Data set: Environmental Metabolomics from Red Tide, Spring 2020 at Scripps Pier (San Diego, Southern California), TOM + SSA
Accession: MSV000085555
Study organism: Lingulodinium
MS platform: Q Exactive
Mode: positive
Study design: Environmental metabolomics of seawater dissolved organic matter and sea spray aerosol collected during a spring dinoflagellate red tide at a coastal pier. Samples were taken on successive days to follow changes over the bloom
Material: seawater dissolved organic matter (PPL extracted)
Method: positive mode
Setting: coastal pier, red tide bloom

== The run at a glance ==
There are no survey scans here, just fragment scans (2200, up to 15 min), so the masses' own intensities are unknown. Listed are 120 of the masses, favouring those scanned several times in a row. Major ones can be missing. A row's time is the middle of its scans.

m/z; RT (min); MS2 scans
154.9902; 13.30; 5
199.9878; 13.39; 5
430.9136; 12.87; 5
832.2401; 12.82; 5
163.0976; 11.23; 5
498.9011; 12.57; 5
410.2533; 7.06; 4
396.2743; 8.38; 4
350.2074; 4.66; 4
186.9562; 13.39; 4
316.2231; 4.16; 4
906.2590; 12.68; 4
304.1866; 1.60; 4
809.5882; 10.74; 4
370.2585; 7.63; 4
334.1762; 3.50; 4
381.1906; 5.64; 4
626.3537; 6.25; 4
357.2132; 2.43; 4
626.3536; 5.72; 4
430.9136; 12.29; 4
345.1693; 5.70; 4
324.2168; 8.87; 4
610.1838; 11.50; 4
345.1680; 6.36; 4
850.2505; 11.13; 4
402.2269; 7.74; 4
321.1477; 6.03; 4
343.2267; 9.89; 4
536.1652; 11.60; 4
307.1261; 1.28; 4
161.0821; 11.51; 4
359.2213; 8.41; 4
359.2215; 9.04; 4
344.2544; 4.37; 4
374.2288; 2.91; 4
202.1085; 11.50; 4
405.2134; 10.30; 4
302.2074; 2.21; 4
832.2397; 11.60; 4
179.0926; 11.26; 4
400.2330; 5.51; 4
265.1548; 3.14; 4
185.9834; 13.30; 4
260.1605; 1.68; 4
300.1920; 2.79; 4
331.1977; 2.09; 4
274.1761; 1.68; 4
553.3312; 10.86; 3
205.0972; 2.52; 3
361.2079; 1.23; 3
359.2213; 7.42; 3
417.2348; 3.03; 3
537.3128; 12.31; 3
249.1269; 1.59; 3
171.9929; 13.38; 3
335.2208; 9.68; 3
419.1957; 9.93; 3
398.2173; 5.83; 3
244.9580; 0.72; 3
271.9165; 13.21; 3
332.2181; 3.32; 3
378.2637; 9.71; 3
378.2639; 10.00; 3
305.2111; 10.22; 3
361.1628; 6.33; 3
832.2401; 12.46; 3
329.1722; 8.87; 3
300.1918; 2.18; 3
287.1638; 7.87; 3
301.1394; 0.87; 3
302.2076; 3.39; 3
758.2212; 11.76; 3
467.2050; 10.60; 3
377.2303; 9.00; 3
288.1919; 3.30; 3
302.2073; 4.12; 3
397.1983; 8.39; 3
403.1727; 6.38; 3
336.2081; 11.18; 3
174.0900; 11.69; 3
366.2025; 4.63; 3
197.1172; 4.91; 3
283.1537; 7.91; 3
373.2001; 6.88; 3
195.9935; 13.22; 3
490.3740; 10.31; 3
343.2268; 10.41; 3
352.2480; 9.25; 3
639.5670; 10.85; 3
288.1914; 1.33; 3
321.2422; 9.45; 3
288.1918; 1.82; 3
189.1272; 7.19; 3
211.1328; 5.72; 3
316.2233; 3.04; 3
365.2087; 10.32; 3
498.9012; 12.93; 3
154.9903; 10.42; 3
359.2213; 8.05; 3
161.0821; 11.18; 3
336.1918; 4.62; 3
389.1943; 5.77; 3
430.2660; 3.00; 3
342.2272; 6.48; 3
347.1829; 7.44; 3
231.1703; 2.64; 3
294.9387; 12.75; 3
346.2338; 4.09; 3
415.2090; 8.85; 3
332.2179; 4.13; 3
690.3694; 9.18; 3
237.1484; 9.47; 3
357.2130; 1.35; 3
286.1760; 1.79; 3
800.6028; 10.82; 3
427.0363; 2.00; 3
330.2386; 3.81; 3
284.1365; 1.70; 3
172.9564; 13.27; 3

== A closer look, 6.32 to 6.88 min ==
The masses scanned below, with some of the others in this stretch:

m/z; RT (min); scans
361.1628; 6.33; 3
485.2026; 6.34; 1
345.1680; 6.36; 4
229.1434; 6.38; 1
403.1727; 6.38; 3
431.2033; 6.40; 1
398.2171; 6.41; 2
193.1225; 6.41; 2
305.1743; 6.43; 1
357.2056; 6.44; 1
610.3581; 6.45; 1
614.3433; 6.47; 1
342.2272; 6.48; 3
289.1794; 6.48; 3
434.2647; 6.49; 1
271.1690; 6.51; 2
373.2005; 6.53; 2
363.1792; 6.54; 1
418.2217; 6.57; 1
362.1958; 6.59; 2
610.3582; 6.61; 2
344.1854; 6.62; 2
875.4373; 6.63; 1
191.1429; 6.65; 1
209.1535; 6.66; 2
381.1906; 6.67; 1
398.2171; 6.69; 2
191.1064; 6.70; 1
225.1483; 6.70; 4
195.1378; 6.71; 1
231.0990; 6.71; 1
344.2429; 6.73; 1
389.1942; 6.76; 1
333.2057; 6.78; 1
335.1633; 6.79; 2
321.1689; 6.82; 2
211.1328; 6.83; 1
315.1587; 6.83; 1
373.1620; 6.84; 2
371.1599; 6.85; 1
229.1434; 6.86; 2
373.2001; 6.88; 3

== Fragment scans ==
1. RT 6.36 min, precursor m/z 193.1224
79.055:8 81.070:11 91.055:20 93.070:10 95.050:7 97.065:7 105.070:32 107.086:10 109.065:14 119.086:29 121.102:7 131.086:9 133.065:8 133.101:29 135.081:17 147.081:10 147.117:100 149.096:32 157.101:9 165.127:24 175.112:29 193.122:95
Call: Composition C12H17O2+; not identified further. May be an in-source fragment. Estimated probability 1.00.
Fragment ions: 79.055 C6H7+; 81.070 C6H9+; 91.055 C7H7+; 93.070 C7H9+; 95.050 C6H7O+ (C6H10O lost); 97.065 C6H9O+ (C6H8O lost); 105.070 C8H9+ (C4H8O2 lost); 107.086 C8H11+ (C4H6O2 lost); 109.065 C7H9O+ (C5H8O lost); 119.086 C9H11+ (C3H6O2 lost); 121.102 C9H13+ (C3H4O2 lost); 131.086 C10H11+ (C2H6O2 lost); 133.065 C9H9O+ (C3H8O lost); 133.101 C10H13+ (C2H4O2 lost); 135.081 C9H11O+ (C3H6O lost); 147.081 C10H11O+ (C2H6O lost); 147.117 C11H15+ (CH2O2 lost); 149.096 C10H13O+ (C2H4O lost); 157.101 C12H13+ (2 H2O lost); 165.127 C11H17O+ (CO lost); 175.112 C12H15O+ (H2O lost); 193.122 precursor

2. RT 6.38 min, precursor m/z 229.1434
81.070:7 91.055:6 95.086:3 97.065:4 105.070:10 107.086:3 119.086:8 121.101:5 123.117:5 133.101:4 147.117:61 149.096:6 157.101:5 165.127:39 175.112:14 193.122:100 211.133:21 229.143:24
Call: A weak lead: FA 12:2;O2, C12H20O4, [M+H]+. Estimated probability 0.53.
Fragment ions: 81.070 C6H9+; 91.055 C7H7+; 105.070 C8H9+; 119.086 C9H11+; 121.101 C9H13+; 123.117 C9H15+; 133.101 C10H13+; 147.117 C11H15+; 149.096 C10H13O+; 157.101 C12H13+; 165.127 C11H17O+ (CH2O2 + H2O lost); 175.112 C12H15O+ (3 H2O lost); 193.122 C12H17O2+ (2 H2O lost); 211.133 C12H19O3+ (H2O lost); 229.143 precursor

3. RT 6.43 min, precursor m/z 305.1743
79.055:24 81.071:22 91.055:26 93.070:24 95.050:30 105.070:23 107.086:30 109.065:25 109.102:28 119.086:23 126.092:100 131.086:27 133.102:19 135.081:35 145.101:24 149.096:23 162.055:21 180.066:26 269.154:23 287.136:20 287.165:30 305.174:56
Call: Composition C18H25O4+; not identified further. Estimated probability 0.99.
Fragment ions: 79.055 C6H7+; 81.071 C6H9+; 91.055 C7H7+; 93.070 C7H9+; 95.050 C6H7O+; 105.070 C8H9+; 107.086 C8H11+; 109.065 C7H9O+; 109.102 C8H13+; 119.086 C9H11+; 131.086 C10H11+; 133.102 C10H13+; 135.081 C9H11O+; 145.101 C11H13+; 149.096 C10H13O+; 269.154 C18H21O2+ (2 H2O lost); 287.165 C18H23O3+ (H2O lost); 305.174 precursor

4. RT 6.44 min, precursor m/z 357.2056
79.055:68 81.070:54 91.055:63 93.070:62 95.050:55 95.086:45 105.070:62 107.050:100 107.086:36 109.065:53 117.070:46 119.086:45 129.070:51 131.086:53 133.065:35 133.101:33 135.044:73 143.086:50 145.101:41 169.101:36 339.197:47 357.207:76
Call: Composition C22H29O4+; not identified further. Estimated probability 1.00.
Fragment ions: 79.055 C6H7+; 81.070 C6H9+; 91.055 C7H7+; 93.070 C7H9+; 95.050 C6H7O+; 95.086 C7H11+; 105.070 C8H9+; 107.050 C7H7O+; 107.086 C8H11+; 109.065 C7H9O+; 117.070 C9H9+; 119.086 C9H11+; 129.070 C10H9+; 131.086 C10H11+; 133.065 C9H9O+; 133.101 C10H13+; 135.044 C8H7O2+; 143.086 C11H11+; 145.101 C11H13+; 169.101 C13H13+; 339.197 C22H27O3+ (H2O lost); 357.207 precursor

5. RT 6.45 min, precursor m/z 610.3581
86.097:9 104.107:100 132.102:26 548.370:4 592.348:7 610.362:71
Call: Candidate ion formulas, none certain: C32H52NO10+, score 0.89. Assuming C32H52NO10+: fragments: 592.348 C32H50NO9+, 132.102 C6H14NO2+, 104.107 C5H14NO+, 86.097 C5H12N+.

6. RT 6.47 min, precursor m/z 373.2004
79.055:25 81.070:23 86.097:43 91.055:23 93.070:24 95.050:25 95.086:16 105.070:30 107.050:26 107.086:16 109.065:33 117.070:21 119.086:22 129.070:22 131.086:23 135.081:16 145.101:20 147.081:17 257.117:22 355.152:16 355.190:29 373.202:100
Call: Neutral losses: H2O to 355.190. Low-mass fragments fit 145.101 C11H13+, 135.081 C9H11O+, 131.086 C10H11+, 129.070 C10H9+, 119.086 C9H11+, 117.070 C9H9+, 109.065 C7H9O+, 107.086 C8H11+, 107.050 C7H7O+, 105.070 C8H9+, 95.086 C7H11+, 95.050 C6H7O+, 93.070 C7H9+, 91.055 C7H7+, 86.097 C5H12N+, 81.070 C6H9+. Possible markers: 91.055 (benzyl or tropylium), 86.097 (leucine or isoleucine immonium).

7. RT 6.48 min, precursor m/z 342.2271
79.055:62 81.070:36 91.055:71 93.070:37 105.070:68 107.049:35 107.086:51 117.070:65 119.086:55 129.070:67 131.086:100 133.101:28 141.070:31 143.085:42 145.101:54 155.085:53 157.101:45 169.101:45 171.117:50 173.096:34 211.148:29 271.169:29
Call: C18H32NO5+; most likely C18H28O5 as [M+NH4]+. No structure assigned. Estimated probability 0.99.
Fragment ions: 79.055 C6H7+; 81.070 C6H9+; 91.055 C7H7+; 93.070 C7H9+; 105.070 C8H9+; 107.049 C7H7O+; 107.086 C8H11+; 117.070 C9H9+; 119.086 C9H11+; 129.070 C10H9+; 131.086 C10H11+; 133.101 C10H13+; 141.070 C11H9+; 143.085 C11H11+; 145.101 C11H13+; 155.085 C12H11+; 157.101 C12H13+; 169.101 C13H13+; 171.117 C13H15+; 173.096 C12H13O+; 211.148 C16H19+; 271.169 C18H23O2+

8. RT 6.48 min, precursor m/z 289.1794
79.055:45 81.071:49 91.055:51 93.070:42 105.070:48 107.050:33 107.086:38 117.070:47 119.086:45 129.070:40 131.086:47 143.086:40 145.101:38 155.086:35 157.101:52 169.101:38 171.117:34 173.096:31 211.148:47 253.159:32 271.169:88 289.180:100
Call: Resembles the [M+H-H2O]+ spectrum of PGB1 (CCCCCC(O)C=CC1=C(CCCCCCC(=O)O)C(=O)CC1, m/z 319.2268); the precursor differs by -C2H6. 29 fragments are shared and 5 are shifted. That gives C18H25O3+. The formula is firmer than the structure.
Fragment ions: 79.055 C6H7+; 81.071 C6H9+; 91.055 C7H7+; 93.070 C7H9+; 105.070 C8H9+; 107.086 C8H11+; 117.070 C9H9+; 119.086 C9H11+; 129.070 C10H9+; 131.086 C10H11+; 143.086 C11H11+; 145.101 C11H13+; 155.086 C12H11+; 157.101 C12H13+; 169.101 C13H13+; 171.117 C13H15+; 211.148 C16H19+ (C2H6O3 lost); 253.159 C18H21O+ (2 H2O lost); 271.169 C18H23O2+ (H2O lost); 289.180 precursor

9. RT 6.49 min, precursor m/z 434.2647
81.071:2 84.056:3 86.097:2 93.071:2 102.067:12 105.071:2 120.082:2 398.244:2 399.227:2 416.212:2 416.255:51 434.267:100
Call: C23H36N3O5+; most likely C23H35N3O5 as [M+H]+. No structure assigned. Estimated probability 0.70.
Fragment ions: 81.071 C6H9+; 84.056 C3H6N3+; 86.097 C5H12N+; 102.067 C3H8N3O+; 416.255 C23H34N3O4+ (H2O lost); 434.267 precursor

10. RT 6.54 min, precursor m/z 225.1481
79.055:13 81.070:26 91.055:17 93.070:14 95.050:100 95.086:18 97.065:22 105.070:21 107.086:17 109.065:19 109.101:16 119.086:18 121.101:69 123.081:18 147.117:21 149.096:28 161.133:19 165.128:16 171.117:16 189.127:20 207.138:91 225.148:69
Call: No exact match. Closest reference: FA 18:2;O3 ([M+H-2H2O]+ 293.2111), shifted by -68.0626 (-C5H8). 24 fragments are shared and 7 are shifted. Ion formula C13H21O3+. The link is tentative.
Fragment ions: 79.055 C6H7+; 81.070 C6H9+; 91.055 C7H7+; 93.070 C7H9+; 95.050 C6H7O+; 95.086 C7H11+; 97.065 C6H9O+; 105.070 C8H9+; 107.086 C8H11+; 109.065 C7H9O+; 109.101 C8H13+; 119.086 C9H11+; 121.101 C9H13+; 123.081 C8H11O+; 147.117 C11H15+ (C2H6O3 lost); 149.096 C10H13O+ (C3H8O2 lost); 161.133 C12H17+ (CH2O2 + H2O lost); 171.117 C13H15+ (3 H2O lost); 189.127 C13H17O+ (2 H2O lost); 207.138 C13H19O2+ (H2O lost); 225.148 precursor

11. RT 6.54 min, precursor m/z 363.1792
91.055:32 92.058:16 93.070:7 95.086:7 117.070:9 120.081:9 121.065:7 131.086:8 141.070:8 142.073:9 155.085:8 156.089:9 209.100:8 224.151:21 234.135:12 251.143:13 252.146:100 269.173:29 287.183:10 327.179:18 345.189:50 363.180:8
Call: Ion formula probably C20H27O6+. Some main peaks are unassigned, so the spectrum may be mixed.

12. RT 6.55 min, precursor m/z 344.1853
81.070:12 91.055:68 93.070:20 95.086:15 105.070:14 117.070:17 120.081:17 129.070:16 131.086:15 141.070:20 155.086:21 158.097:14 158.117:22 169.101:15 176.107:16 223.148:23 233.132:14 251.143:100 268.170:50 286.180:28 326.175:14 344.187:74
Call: Composition C20H26NO4+; not identified further. Estimated probability 0.99.
Fragment ions: 81.070 C6H9+; 91.055 C7H7+; 93.070 C7H9+; 95.086 C7H11+; 105.070 C8H9+; 117.070 C9H9+; 120.081 C8H10N+; 129.070 C10H9+; 131.086 C10H11+; 141.070 C11H9+; 155.086 C12H11+; 158.097 C11H12N+; 158.117 C8H16NO2+; 169.101 C13H13+; 176.107 C11H14NO+; 223.148 C17H19+; 233.132 C18H17+; 251.143 C18H19O+ (C2H7NO3 lost); 268.170 C18H22NO+ (C2H4O3 lost); 286.180 C18H24NO2+ (C2H2O2 lost); 326.175 C20H24NO3+ (H2O lost); 344.187 precursor

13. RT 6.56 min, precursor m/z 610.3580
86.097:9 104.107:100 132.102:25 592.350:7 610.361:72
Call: Ion formula probably C31H49N5NaO6+. Another ion of the same compound would help confirm this. Estimated probability 0.55.
Fragment ions: 86.097 C5H12N+; 104.107 C5H14NO+; 132.102 C6H14NO2+; 610.361 precursor

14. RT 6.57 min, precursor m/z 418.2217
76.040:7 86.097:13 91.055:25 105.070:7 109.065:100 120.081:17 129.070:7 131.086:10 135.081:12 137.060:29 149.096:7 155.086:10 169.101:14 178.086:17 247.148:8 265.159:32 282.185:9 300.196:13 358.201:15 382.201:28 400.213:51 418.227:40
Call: Composition C23H32NO6+; not identified further. Estimated probability 0.98.
Fragment ions: 76.040 C2H6NO2+; 86.097 C5H12N+; 91.055 C7H7+; 105.070 C8H9+; 109.065 C7H9O+; 120.081 C8H10N+; 129.070 C10H9+; 131.086 C10H11+; 135.081 C9H11O+; 137.060 C8H9O2+; 149.096 C10H13O+; 155.086 C12H11+; 169.101 C13H13+; 178.086 C10H12NO2+; 265.159 C19H21O+; 282.185 C19H24NO+; 300.196 C19H26NO2+; 358.201 C21H28NO4+ (C2H4O2 lost); 382.201 C23H28NO4+ (2 H2O lost); 400.213 C23H30NO5+ (H2O lost); 418.227 precursor

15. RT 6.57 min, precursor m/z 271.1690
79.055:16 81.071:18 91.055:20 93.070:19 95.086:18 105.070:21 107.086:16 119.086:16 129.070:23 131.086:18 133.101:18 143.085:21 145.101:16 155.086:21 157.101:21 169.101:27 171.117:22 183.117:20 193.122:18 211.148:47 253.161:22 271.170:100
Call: Composition C18H23O2+; not identified further. Estimated probability 1.00.
Fragment ions: 79.055 C6H7+; 81.071 C6H9+; 91.055 C7H7+; 93.070 C7H9+; 95.086 C7H11+; 105.070 C8H9+; 107.086 C8H11+; 119.086 C9H11+; 129.070 C10H9+; 131.086 C10H11+; 133.101 C10H13+; 143.085 C11H11+; 145.101 C11H13+; 155.086 C12H11+; 157.101 C12H13+; 169.101 C13H13+; 171.117 C13H15+; 183.117 C14H15+ (C4H8O2 lost); 193.122 C12H17O2+ (C6H6 lost); 211.148 C16H19+ (C2H4O2 lost); 271.170 precursor

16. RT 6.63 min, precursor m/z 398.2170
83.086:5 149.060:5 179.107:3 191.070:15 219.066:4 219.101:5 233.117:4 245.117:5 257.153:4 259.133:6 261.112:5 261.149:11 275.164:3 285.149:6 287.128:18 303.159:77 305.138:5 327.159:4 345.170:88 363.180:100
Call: C20H32NO7+; most likely C20H28O7 as [M+NH4]+. No structure assigned. Estimated probability 0.98.
Fragment ions: 83.086 C6H11+; 149.060 C9H9O2+; 191.070 C11H11O3+; 219.101 C13H15O3+; 233.117 C14H17O3+; 261.149 C16H21O3+; 285.149 C18H21O3+; 287.128 C17H19O4+; 303.159 C18H23O4+; 305.138 C17H21O5+; 345.170 C20H25O5+ (2 H2O + NH3 lost); 363.180 C20H27O6+ (H2O + NH3 lost)

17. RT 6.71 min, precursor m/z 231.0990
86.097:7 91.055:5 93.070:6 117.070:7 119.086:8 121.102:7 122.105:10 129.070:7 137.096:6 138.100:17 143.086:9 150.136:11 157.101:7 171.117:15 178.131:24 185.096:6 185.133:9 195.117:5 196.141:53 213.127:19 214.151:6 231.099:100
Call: Low-mass fragments fit 137.096 C9H13O+, 121.102 C9H13+, 119.086 C9H11+, 117.070 C9H9+, 93.070 C7H9+, 91.055 C7H7+.

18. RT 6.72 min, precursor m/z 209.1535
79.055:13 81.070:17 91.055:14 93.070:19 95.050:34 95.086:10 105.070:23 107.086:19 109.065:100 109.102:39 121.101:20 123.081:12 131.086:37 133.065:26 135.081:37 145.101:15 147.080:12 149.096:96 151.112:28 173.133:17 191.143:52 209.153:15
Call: Composition C13H21O2+; not identified further. Estimated probability 1.00.
Fragment ions: 79.055 C6H7+; 81.070 C6H9+; 91.055 C7H7+; 93.070 C7H9+; 95.050 C6H7O+; 95.086 C7H11+; 105.070 C8H9+; 107.086 C8H11+; 109.065 C7H9O+; 109.102 C8H13+; 121.101 C9H13+ (C4H8O2 lost); 123.081 C8H11O+ (C5H10O lost); 131.086 C10H11+; 135.081 C9H11O+ (C4H10O lost); 145.101 C11H13+; 147.080 C10H11O+; 149.096 C10H13O+ (C3H8O lost); 151.112 C10H15O+ (C3H6O lost); 173.133 C13H17+ (2 H2O lost); 191.143 C13H19O+ (H2O lost); 209.153 precursor

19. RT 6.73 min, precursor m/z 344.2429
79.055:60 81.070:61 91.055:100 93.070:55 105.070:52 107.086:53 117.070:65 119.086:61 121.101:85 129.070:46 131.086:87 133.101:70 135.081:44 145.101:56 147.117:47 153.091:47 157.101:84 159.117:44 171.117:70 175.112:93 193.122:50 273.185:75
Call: C18H34NO5+; most likely C18H30O5 as [M+NH4]+. No structure assigned. Estimated probability 0.91.
Fragment ions: 79.055 C6H7+; 81.070 C6H9+; 91.055 C7H7+; 93.070 C7H9+; 105.070 C8H9+; 107.086 C8H11+; 117.070 C9H9+; 119.086 C9H11+; 121.101 C9H13+; 129.070 C10H9+; 131.086 C10H11+; 133.101 C10H13+; 135.081 C9H11O+; 145.101 C11H13+; 147.117 C11H15+; 153.091 C9H13O2+; 157.101 C12H13+; 159.117 C12H15+; 171.117 C13H15+; 175.112 C12H15O+; 273.185 C18H25O2+

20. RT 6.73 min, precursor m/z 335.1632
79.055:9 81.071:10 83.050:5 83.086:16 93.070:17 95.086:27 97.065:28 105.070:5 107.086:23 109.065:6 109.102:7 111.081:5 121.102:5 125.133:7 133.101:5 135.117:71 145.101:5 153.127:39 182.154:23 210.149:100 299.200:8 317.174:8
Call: Tentatively CCCCCCCC=CC(=O)NCC(=O)NCCS(=O)(=O)O (C14H26N2O5S, [M+H]+). A better scan would help confirm this. Estimated probability 0.65.
Ranked candidates for C14H26N2O5S [M+H]+: CCCCCCCC=CC(=O)NCC(=O)NCCS(=O)(=O)O, p=65%; something else, p=35%
Fragment ions: 79.055 C6H7+; 81.071 C6H9+; 83.050 C5H7O+; 83.086 C6H11+; 93.070 C7H9+; 95.086 C7H11+; 97.065 C6H9O+; 105.070 C8H9+; 107.086 C8H11+; 109.065 C7H9O+; 109.102 C8H13+; 111.081 C7H11O+; 121.102 C9H13+; 125.133 C9H17+; 133.101 C10H13+; 135.117 C10H15+; 145.101 C11H13+; 153.127 C10H17O+; 182.154 C11H20NO+; 210.149 C12H20NO2+

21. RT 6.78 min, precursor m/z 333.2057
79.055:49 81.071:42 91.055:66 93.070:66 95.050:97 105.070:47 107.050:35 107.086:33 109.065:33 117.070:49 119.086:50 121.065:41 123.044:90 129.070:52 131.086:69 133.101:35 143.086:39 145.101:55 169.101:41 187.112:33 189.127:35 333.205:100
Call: C20H29O4+; most likely C20H28O4 as [M+H]+. No structure assigned. Estimated probability 0.85.
Fragment ions: 79.055 C6H7+; 81.071 C6H9+; 91.055 C7H7+; 93.070 C7H9+; 95.050 C6H7O+; 105.070 C8H9+; 107.050 C7H7O+; 107.086 C8H11+; 109.065 C7H9O+; 117.070 C9H9+; 119.086 C9H11+; 121.065 C8H9O+; 123.044 C7H7O2+; 129.070 C10H9+; 131.086 C10H11+; 133.101 C10H13+; 143.086 C11H11+; 145.101 C11H13+; 169.101 C13H13+; 187.112 C13H15O+; 189.127 C13H17O+; 333.205 precursor

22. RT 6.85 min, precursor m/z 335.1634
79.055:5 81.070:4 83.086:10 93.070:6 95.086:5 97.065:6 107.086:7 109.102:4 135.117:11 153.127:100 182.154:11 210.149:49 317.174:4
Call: Likely CCCCCCCC=CC(=O)NCC(=O)NCCS(=O)(=O)O (C14H26N2O5S, [M+H]+). Estimated probability 0.71.
Ranked candidates for C14H26N2O5S [M+H]+: CCCCCCCC=CC(=O)NCC(=O)NCCS(=O)(=O)O, p=71%; something else, p=29%
Fragment ions: 79.055 C6H7+; 83.086 C6H11+; 93.070 C7H9+; 95.086 C7H11+; 97.065 C6H9O+; 107.086 C8H11+; 135.117 C10H15+; 153.127 C10H17O+ from *C(=O)C=CCCCCCCC; 182.154 C11H20NO+ from *CNC(=O)C=CCCCCCCC; 210.149 C12H20NO2+ from *C(=O)CNC(=O)C=CCCCCCCC

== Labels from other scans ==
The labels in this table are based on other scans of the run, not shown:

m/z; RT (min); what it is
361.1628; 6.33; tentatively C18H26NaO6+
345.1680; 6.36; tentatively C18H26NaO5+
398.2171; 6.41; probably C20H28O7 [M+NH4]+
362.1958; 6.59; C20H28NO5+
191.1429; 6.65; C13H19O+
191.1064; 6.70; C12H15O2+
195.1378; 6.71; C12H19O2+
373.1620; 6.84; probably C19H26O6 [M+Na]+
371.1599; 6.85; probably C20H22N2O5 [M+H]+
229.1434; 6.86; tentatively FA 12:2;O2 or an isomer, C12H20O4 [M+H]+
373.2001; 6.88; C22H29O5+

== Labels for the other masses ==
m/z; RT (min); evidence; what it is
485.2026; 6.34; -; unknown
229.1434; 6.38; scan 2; tentatively FA 12:2;O2, C12H20O4 [M+H]+
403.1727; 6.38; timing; probably [M+Na]+ of the molecule that gives 398.2171 (C20H28O7)
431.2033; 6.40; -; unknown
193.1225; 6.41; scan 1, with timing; probably [M+H-2H2O]+ of the molecule that gives 229.1434 (tentatively FA 12:2;O2)
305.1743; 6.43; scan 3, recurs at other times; C18H25O4+ (perhaps background, or a peak's tail)
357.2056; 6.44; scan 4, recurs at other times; C22H29O4+ (perhaps background, or a peak's tail)
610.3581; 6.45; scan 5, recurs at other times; unknown (perhaps background, or a peak's tail)
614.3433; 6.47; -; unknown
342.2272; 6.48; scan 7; probably C18H28O5 [M+NH4]+
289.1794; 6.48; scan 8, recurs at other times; C18H25O3+ (perhaps background, or a peak's tail)
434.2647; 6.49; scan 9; probably C23H35N3O5 [M+H]+
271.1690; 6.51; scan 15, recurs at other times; C18H23O2+ (perhaps background, or a peak's tail)
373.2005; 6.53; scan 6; unknown
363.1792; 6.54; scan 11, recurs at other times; tentatively C20H27O6+ (the spectrum may be mixed) (perhaps background, or a peak's tail)
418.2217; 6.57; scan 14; C23H32NO6+
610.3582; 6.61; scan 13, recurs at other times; tentatively C31H49N5NaO6+ (perhaps background, or a peak's tail)
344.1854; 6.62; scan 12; C20H26NO4+
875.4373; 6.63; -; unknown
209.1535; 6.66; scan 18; C13H21O2+
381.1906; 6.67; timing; probably [M+H]+ of the molecule that gives 398.2171 (C20H28O7)
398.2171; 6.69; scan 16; probably C20H28O7 [M+NH4]+
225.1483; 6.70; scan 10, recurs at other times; C13H21O3+ (perhaps background, or a peak's tail)
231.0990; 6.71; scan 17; unknown
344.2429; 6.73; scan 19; probably C18H30O5 [M+NH4]+
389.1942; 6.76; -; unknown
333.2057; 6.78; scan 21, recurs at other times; probably C20H28O4 [M+H]+ (perhaps background, or a peak's tail)
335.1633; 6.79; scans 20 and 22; likely CCCCCCCC=CC(=O)NCC(=O)NCCS(=O)(=O)O, C14H26N2O5S [M+H]+
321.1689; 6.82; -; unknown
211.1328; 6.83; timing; probably [M+H-H2O]+ of the molecule that gives 229.1434 (tentatively FA 12:2;O2 or an isomer)
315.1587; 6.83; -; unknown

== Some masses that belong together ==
- At 6.38 min, 2 masses probably come from one molecule, tentatively FA 12:2;O2 (C12H20O4): 229.1434 [M+H]+ and 193.1225 [M+H-2H2O]+.
- At 6.41 min, 2 masses probably come from one molecule, C20H28O7: 398.2171 [M+NH4]+ and 403.1727 [M+Na]+.
- At 6.69 min, 2 masses probably come from one molecule, C20H28O7: 398.2171 [M+NH4]+ and 381.1906 [M+H]+.
- At 6.86 min, 2 masses probably come from one molecule, tentatively FA 12:2;O2 or an isomer (C12H20O4): 229.1434 [M+H]+ and 211.1328 [M+H-H2O]+.